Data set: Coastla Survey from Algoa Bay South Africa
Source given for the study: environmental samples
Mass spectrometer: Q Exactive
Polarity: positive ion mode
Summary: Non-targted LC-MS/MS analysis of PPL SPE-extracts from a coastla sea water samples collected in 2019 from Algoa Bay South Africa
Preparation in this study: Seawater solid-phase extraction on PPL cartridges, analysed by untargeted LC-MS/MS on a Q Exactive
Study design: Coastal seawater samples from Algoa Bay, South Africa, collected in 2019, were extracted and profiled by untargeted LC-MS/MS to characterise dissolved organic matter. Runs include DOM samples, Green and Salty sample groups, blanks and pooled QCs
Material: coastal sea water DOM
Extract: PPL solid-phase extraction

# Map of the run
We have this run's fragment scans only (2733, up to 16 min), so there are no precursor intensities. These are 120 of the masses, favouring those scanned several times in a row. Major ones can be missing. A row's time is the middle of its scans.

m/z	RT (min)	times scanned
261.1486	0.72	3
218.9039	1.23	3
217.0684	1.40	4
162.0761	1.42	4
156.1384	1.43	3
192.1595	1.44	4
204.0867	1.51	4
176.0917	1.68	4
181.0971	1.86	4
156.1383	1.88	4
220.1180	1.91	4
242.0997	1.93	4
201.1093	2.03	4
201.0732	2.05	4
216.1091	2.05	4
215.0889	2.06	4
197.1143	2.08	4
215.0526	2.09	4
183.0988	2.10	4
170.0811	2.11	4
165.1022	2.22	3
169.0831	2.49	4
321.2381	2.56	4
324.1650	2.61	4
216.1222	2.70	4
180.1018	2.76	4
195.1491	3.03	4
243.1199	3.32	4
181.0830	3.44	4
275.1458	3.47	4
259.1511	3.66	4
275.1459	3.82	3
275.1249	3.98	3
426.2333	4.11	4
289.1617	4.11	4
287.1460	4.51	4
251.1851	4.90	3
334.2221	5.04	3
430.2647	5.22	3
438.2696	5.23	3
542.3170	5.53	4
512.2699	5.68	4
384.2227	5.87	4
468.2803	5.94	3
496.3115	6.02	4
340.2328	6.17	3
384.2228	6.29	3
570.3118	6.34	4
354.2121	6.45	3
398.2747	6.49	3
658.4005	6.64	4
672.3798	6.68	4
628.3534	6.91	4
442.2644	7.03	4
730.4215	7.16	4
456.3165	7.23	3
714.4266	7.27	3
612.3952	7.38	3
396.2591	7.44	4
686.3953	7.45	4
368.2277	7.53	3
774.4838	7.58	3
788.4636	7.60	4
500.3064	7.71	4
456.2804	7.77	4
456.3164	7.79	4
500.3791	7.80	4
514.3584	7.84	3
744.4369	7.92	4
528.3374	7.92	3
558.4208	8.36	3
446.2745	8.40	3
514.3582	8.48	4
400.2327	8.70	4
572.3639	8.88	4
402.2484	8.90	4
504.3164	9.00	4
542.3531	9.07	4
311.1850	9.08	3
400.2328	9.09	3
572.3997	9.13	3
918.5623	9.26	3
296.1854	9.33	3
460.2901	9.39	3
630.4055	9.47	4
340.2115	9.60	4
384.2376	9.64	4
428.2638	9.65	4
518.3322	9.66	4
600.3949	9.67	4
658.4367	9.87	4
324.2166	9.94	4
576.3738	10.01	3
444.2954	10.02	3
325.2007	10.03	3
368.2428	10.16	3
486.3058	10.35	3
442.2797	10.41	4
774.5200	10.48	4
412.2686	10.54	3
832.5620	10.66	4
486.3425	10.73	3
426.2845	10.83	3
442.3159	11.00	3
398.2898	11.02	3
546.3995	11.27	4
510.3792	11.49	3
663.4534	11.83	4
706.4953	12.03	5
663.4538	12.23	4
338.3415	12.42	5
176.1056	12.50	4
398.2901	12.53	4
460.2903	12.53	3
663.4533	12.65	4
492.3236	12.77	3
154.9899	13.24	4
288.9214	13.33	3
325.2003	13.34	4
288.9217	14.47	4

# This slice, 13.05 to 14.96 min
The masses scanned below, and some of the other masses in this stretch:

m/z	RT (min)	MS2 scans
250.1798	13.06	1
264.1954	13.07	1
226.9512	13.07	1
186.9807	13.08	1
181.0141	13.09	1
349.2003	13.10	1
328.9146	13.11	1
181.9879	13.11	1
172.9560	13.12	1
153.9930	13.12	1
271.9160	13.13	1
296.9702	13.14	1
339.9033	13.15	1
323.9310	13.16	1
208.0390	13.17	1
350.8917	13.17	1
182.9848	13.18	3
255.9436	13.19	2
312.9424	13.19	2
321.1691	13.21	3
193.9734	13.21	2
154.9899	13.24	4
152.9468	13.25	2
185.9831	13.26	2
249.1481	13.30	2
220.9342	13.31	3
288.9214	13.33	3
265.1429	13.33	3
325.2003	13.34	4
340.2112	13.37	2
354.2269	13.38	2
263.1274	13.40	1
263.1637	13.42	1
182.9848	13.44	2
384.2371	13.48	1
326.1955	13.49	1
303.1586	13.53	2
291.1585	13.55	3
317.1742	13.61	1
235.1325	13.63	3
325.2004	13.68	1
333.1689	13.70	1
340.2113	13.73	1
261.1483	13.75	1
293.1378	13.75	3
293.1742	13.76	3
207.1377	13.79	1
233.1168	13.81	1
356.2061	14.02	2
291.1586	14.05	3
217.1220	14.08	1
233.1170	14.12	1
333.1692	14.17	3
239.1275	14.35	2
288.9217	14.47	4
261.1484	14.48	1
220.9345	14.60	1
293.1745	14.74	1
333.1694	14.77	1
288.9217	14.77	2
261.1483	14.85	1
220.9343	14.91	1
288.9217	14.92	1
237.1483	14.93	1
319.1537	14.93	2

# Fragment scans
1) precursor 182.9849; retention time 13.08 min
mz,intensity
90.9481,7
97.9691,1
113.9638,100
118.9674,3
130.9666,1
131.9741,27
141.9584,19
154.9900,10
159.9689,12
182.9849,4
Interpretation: Reads as inorganic or metal-containing ion.

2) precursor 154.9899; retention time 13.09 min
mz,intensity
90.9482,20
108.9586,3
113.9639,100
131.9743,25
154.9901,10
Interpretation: Reads as inorganic or metal-containing ion.

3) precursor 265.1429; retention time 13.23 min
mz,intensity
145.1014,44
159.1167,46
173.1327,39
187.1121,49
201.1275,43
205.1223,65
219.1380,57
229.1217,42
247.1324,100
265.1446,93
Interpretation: The ion is C15H21O4+.
Peaks: 145.1014 C11H13+; 159.1167 C12H15+; 173.1327 C13H17+ (C2H4O4 lost); 187.1121 C13H15O+ (C2H6O3 lost); 201.1275 C14H17O+ (CH2O2 + H2O lost); 205.1223 C13H17O2+ (C2H4O2 lost); 219.1380 C14H19O2+ (CH2O2 lost); 229.1217 C15H17O2+ (2 H2O lost); 247.1324 C15H19O3+ (H2O lost); 265.1446 precursor

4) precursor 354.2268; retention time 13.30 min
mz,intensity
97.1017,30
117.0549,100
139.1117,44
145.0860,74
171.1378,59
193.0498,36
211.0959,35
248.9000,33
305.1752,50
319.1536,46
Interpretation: Ion C19H32NO5+, likely [M+NH4]+ of C19H28O5; structure open.
Peaks: 97.1017 C7H13+; 117.0549 C5H9O3+; 139.1117 C9H15O+; 145.0860 C7H13O3+; 171.1378 C10H19O2+; 193.0498 C10H9O4+; 211.0959 C11H15O4+; 305.1752 C18H25O4+

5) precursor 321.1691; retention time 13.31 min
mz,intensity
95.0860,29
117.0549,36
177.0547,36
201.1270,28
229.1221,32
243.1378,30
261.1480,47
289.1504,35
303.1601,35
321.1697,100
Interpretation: The ion is C18H25O5+.
Peaks: 95.0860 C7H11+; 117.0549 C5H9O3+; 177.0547 C10H9O3+; 201.1270 C14H17O+; 229.1221 C15H17O2+ (C3H8O3 lost); 243.1378 C16H19O2+ (C2H6O3 lost); 261.1480 C16H21O3+ (C2H4O2 lost); 303.1601 C18H23O4+ (H2O lost); 321.1697 precursor

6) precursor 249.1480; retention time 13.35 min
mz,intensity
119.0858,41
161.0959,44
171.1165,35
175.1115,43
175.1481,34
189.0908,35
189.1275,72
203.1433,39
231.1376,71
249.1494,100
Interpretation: The ion is C15H21O3+.
Peaks: 119.0858 C9H11+; 161.0959 C11H13O+ (C4H8O2 lost); 171.1165 C13H15+ (C2H6O3 lost); 175.1115 C12H15O+ (C3H6O2 lost); 175.1481 C13H19+ (C2H2O3 lost); 189.0908 C12H13O2+ (C3H8O lost); 189.1275 C13H17O+ (C2H4O2 lost); 203.1433 C14H19O+ (CH2O2 lost); 231.1376 C15H19O2+ (H2O lost); 249.1494 precursor

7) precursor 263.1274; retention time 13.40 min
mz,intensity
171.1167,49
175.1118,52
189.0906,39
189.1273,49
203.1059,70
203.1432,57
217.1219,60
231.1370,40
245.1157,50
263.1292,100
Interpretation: The ion is C15H19O4+.
Peaks: 171.1167 C13H15+ (C2H4O4 lost); 175.1118 C12H15O+ (C3H4O3 lost); 189.0906 C12H13O2+ (C3H6O2 lost); 189.1273 C13H17O+ (C2H2O3 lost); 203.1059 C13H15O2+ (C2H4O2 lost); 217.1219 C14H17O2+ (CH2O2 lost); 263.1292 precursor

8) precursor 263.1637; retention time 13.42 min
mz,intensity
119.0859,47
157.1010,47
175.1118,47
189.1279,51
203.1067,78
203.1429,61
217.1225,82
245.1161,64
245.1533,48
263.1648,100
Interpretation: The ion is C16H23O3+.
Peaks: 119.0859 C9H11+; 157.1010 C12H13+; 175.1118 C12H15O+ (C4H8O2 lost); 189.1279 C13H17O+ (C3H6O2 lost); 203.1067 C13H15O2+ (C3H8O lost); 203.1429 C14H19O+ (C2H4O2 lost); 217.1225 C14H17O2+ (C2H6O lost); 245.1533 C16H21O2+ (H2O lost); 263.1648 precursor

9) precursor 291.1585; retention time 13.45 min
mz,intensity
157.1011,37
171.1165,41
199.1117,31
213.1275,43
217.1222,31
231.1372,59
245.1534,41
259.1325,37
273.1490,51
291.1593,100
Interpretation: The ion is C17H23O4+.
Peaks: 157.1011 C12H13+; 171.1165 C13H15+; 199.1117 C14H15O+ (C3H8O3 lost); 213.1275 C15H17O+ (C2H6O3 lost); 217.1222 C14H17O2+ (C3H6O2 lost); 231.1372 C15H19O2+ (C2H4O2 lost); 245.1534 C16H21O2+ (CH2O2 lost); 259.1325 C16H19O3+ (CH4O lost); 273.1490 C17H21O3+ (H2O lost); 291.1593 precursor

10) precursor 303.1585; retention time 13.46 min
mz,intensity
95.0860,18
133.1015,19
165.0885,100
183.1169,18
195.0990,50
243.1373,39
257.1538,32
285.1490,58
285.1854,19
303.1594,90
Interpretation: Best ion formula, uncertain: C18H23O4+.
Peaks: 95.0860 C7H11+; 133.1015 C10H13+; 183.1169 C14H15+; 243.1373 C16H19O2+ (C2H4O2 lost); 257.1538 C17H21O2+ (CH2O2 lost); 285.1490 C18H21O3+ (H2O lost); 303.1594 precursor

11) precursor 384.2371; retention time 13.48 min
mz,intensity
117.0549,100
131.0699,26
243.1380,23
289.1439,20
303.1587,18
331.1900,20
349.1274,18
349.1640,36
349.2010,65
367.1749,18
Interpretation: Losses from the precursor: H2O + NH3 to 349.2010. By mass alone: 131.0699 C6H11O3+, 117.0549 C5H9O3+. No formula scored well. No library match.

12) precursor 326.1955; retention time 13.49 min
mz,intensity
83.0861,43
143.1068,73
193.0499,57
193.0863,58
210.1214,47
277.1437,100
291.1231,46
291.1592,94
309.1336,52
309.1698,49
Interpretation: Ion C17H28NO5+, likely [M+NH4]+ of C17H24O5; structure open.
Peaks: 83.0861 C6H11+; 143.1068 C8H15O2+; 193.0863 C11H13O3+; 277.1437 C16H21O4+; 291.1592 C17H23O4+ (H2O + NH3 lost); 309.1698 C17H25O5+ (NH3 lost)

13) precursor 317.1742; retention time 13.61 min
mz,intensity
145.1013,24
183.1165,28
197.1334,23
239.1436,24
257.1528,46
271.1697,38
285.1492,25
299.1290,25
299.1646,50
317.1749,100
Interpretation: Ion C19H25O4+, likely [M+H]+ of C19H24O4; structure open.
Peaks: 145.1013 C11H13+; 183.1165 C14H15+; 197.1334 C15H17+; 239.1436 C17H19O+ (C2H6O3 lost); 257.1528 C17H21O2+ (C2H4O2 lost); 271.1697 C18H23O2+ (CH2O2 lost); 285.1492 C18H21O3+ (CH4O lost); 299.1646 C19H23O3+ (H2O lost); 317.1749 precursor

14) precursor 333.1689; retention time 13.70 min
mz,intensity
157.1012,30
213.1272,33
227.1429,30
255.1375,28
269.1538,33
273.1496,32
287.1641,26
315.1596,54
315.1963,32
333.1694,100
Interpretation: Best ion formula, uncertain: C19H25O5+.
Peaks: 157.1012 C12H13+; 213.1272 C15H17O+; 227.1429 C16H19O+; 255.1375 C17H19O2+ (C2H6O3 lost); 269.1538 C18H21O2+ (CH2O2 + H2O lost); 273.1496 C17H21O3+ (C2H4O2 lost); 287.1641 C18H23O3+ (CH2O2 lost); 315.1596 C19H23O4+ (H2O lost); 333.1694 precursor

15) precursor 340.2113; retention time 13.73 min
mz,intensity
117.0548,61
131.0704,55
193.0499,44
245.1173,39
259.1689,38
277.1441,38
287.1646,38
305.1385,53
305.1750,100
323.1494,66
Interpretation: Ion C18H30NO5+, likely [M+NH4]+ of C18H26O5; structure open.
Peaks: 117.0548 C5H9O3+; 131.0704 C6H11O3+; 245.1173 C15H17O3+; 259.1689 C17H23O2+; 277.1441 C16H21O4+; 287.1646 C18H23O3+ (2 H2O + NH3 lost); 305.1750 C18H25O4+ (H2O + NH3 lost)

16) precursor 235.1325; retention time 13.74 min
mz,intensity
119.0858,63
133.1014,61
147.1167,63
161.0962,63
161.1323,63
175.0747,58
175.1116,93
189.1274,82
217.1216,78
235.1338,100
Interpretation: The ion is C14H19O3+.
Peaks: 119.0858 C9H11+; 133.1014 C10H13+; 147.1167 C11H15+ (C3H4O3 lost); 161.0962 C11H13O+ (C3H6O2 lost); 161.1323 C12H17+ (C2H2O3 lost); 175.0747 C11H11O2+ (C3H8O lost); 175.1116 C12H15O+ (C2H4O2 lost); 189.1274 C13H17O+ (CH2O2 lost); 217.1216 C14H17O2+ (H2O lost); 235.1338 precursor

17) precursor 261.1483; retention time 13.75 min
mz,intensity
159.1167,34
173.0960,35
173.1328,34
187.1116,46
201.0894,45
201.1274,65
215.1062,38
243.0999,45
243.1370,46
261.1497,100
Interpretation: The ion is C16H21O3+.
Peaks: 159.1167 C12H15+; 173.0960 C12H13O+ (C4H8O2 lost); 173.1328 C13H17+ (C3H4O3 lost); 187.1116 C13H15O+ (C3H6O2 lost); 201.1274 C14H17O+ (C2H4O2 lost); 215.1062 C14H15O2+ (C2H6O lost); 243.1370 C16H19O2+ (H2O lost); 261.1497 precursor

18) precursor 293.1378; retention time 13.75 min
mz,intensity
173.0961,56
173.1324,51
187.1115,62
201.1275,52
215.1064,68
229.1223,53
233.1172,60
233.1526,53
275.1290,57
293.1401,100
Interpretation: The ion is C16H21O5+.
Peaks: 173.0961 C12H13O+; 173.1324 C13H17+; 187.1115 C13H15O+; 201.1275 C14H17O+ (C2H4O4 lost); 215.1064 C14H15O2+ (C2H6O3 lost); 229.1223 C15H17O2+ (CH2O2 + H2O lost); 233.1172 C14H17O3+ (C2H4O2 lost); 293.1401 precursor

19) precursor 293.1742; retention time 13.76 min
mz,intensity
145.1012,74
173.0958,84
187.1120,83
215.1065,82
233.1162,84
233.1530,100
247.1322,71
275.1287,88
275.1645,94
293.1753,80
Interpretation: The ion is C17H25O4+.
Peaks: 145.1012 C11H13+; 173.0958 C12H13O+; 187.1120 C13H15O+; 215.1065 C14H15O2+; 233.1530 C15H21O2+ (C2H4O2 lost); 247.1322 C15H19O3+ (C2H6O lost); 275.1645 C17H23O3+ (H2O lost); 293.1753 precursor

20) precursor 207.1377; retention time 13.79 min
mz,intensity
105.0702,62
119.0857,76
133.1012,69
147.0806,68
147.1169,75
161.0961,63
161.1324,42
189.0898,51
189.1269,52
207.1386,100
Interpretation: The ion is C13H19O2+.
Peaks: 105.0702 C8H9+; 119.0857 C9H11+ (C4H8O2 lost); 133.1012 C10H13+ (C3H6O2 lost); 147.0806 C10H11O+ (C3H8O lost); 147.1169 C11H15+ (C2H4O2 lost); 161.0961 C11H13O+ (C2H6O lost); 161.1324 C12H17+ (CH2O2 lost); 189.1269 C13H17O+ (H2O lost); 207.1386 precursor

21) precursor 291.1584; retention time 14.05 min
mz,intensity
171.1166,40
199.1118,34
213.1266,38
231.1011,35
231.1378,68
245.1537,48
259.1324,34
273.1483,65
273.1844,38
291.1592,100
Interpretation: The ion is C17H23O4+.
Peaks: 171.1166 C13H15+; 199.1118 C14H15O+ (C3H8O3 lost); 213.1266 C15H17O+ (C2H6O3 lost); 231.1011 C14H15O3+ (C3H8O lost); 231.1378 C15H19O2+ (C2H4O2 lost); 245.1537 C16H21O2+ (CH2O2 lost); 259.1324 C16H19O3+ (CH4O lost); 273.1483 C17H21O3+ (H2O lost); 291.1592 precursor

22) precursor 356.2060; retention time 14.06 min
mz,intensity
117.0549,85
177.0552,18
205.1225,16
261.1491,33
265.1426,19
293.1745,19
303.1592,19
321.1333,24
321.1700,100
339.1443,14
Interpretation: Ion C18H30NO6+, likely [M+NH4]+ of C18H26O6; structure open.
Peaks: 117.0549 C5H9O3+; 177.0552 C10H9O3+; 205.1225 C13H17O2+; 261.1491 C16H21O3+; 265.1426 C15H21O4+ (C3H9NO2 lost); 293.1745 C17H25O4+ (CH5NO2 lost); 303.1592 C18H23O4+ (2 H2O + NH3 lost); 321.1700 C18H25O5+ (H2O + NH3 lost)

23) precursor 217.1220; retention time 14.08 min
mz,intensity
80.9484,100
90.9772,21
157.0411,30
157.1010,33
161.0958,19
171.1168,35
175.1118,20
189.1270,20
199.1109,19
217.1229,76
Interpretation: The ion is C14H17O2+.
Peaks: 157.1010 C12H13+ (C2H4O2 lost); 161.0958 C11H13O+ (C3H4O lost); 171.1168 C13H15+ (CH2O2 lost); 175.1118 C12H15O+ (C2H2O lost); 189.1270 C13H17O+ (CO lost); 199.1109 C14H15O+ (H2O lost); 217.1229 precursor

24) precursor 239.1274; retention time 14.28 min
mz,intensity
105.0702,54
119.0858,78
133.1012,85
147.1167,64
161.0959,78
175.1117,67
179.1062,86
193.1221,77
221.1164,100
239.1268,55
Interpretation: Level 3: related to the [M+H-H2O]+ ion of artemisinin, CC1CCC2C(C)C(=O)OC3OC4(C)CCC1C32OO4, with -C2H2 (-26.0157 Da). (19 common, 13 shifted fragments) That gives C13H19O4+. The link is tentative.
Peaks: 105.0702 C8H9+; 119.0858 C9H11+; 133.1012 C10H13+; 147.1167 C11H15+ (C2H4O4 lost); 161.0959 C11H13O+ (C2H6O3 lost); 175.1117 C12H15O+ (CH2O2 + H2O lost); 179.1062 C11H15O2+ (C2H4O2 lost); 193.1221 C12H17O2+ (CH2O2 lost); 221.1164 C13H17O3+ (H2O lost); 239.1268 precursor

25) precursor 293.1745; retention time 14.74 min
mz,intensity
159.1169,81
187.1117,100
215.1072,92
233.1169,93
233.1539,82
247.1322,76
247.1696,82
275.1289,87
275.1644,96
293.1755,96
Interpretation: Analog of parthenolide (C=C1C(=O)OC2C1CCC(C)=CCCC1(C)OC21); mass difference +44.0262, +C2H4O. 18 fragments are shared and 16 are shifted. That gives C17H24O4 ([M+H]+). The formula is firmer than the structure.
Peaks: 159.1169 C12H15+; 187.1117 C13H15O+; 215.1072 C14H15O2+; 233.1169 C14H17O3+ (C3H8O lost); 233.1539 C15H21O2+ (C2H4O2 lost); 247.1322 C15H19O3+ (C2H6O lost); 247.1696 C16H23O2+ (CH2O2 lost); 275.1644 C17H23O3+ (H2O lost); 293.1755 precursor

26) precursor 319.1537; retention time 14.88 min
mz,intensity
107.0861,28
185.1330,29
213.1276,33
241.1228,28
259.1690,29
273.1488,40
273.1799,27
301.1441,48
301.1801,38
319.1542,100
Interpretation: The ion is C18H23O5+.
Peaks: 107.0861 C8H11+; 185.1330 C14H17+; 213.1276 C15H17O+; 241.1228 C16H17O2+ (C2H6O3 lost); 273.1488 C17H21O3+ (CH2O2 lost); 301.1441 C18H21O4+ (H2O lost); 319.1542 precursor

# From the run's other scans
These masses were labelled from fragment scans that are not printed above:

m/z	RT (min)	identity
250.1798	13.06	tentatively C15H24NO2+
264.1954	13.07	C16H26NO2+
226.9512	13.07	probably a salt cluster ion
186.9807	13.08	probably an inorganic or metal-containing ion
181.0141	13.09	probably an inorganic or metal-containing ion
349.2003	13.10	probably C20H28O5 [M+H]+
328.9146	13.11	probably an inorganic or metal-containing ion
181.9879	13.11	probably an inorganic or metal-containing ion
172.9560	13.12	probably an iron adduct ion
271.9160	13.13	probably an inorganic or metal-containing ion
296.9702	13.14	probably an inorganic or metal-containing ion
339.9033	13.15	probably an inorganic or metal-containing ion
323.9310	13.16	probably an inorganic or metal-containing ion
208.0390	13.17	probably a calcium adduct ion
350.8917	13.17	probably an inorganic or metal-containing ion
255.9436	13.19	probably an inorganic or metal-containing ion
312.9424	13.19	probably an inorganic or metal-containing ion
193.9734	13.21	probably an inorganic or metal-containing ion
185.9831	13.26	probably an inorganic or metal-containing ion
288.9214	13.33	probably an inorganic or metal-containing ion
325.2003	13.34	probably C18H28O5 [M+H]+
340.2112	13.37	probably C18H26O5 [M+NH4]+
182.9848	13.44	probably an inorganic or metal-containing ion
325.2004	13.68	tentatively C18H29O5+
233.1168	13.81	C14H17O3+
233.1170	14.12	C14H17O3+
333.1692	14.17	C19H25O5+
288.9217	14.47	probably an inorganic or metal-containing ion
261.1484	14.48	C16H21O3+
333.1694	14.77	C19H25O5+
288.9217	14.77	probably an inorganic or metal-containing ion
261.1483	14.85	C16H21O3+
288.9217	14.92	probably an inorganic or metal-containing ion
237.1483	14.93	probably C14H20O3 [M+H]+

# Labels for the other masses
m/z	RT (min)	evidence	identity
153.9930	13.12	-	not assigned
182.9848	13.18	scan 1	probably an inorganic or metal-containing ion
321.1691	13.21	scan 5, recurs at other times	C18H25O5+ (perhaps background, or a peak's tail)
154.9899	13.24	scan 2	probably an inorganic or metal-containing ion
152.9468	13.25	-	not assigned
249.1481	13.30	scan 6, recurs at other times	C15H21O3+ (perhaps background, or a peak's tail)
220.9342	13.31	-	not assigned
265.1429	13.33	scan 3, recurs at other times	C15H21O4+ (perhaps background, or a peak's tail)
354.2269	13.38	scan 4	probably C19H28O5 [M+NH4]+
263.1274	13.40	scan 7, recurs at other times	C15H19O4+ (perhaps background, or a peak's tail)
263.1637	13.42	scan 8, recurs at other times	C16H23O3+ (perhaps background, or a peak's tail)
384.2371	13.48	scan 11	not assigned
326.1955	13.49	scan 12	probably C17H24O5 [M+NH4]+
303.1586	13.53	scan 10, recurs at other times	tentatively C18H23O4+ (perhaps background, or a peak's tail)
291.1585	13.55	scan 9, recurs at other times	C17H23O4+ (perhaps background, or a peak's tail)
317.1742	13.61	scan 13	probably C19H24O4 [M+H]+
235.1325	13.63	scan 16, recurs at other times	C14H19O3+ (perhaps background, or a peak's tail)
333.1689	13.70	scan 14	tentatively C19H25O5+
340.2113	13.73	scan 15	probably C18H26O5 [M+NH4]+
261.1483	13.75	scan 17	C16H21O3+
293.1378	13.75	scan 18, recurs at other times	C16H21O5+ (perhaps background, or a peak's tail)
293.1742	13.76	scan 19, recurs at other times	C17H25O4+ (perhaps background, or a peak's tail)
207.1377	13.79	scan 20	C13H19O2+
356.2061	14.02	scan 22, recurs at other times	probably C18H26O6 [M+NH4]+ (perhaps background, or a peak's tail)
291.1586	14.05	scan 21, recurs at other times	C17H23O4+ (perhaps background, or a peak's tail)
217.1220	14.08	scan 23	C14H17O2+
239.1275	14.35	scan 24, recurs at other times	C13H19O4+ (perhaps background, or a peak's tail)
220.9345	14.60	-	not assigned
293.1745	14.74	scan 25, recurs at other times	probably C17H24O4 [M+H]+ (perhaps background, or a peak's tail)
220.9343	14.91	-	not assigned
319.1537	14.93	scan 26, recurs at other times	C18H23O5+ (perhaps background, or a peak's tail)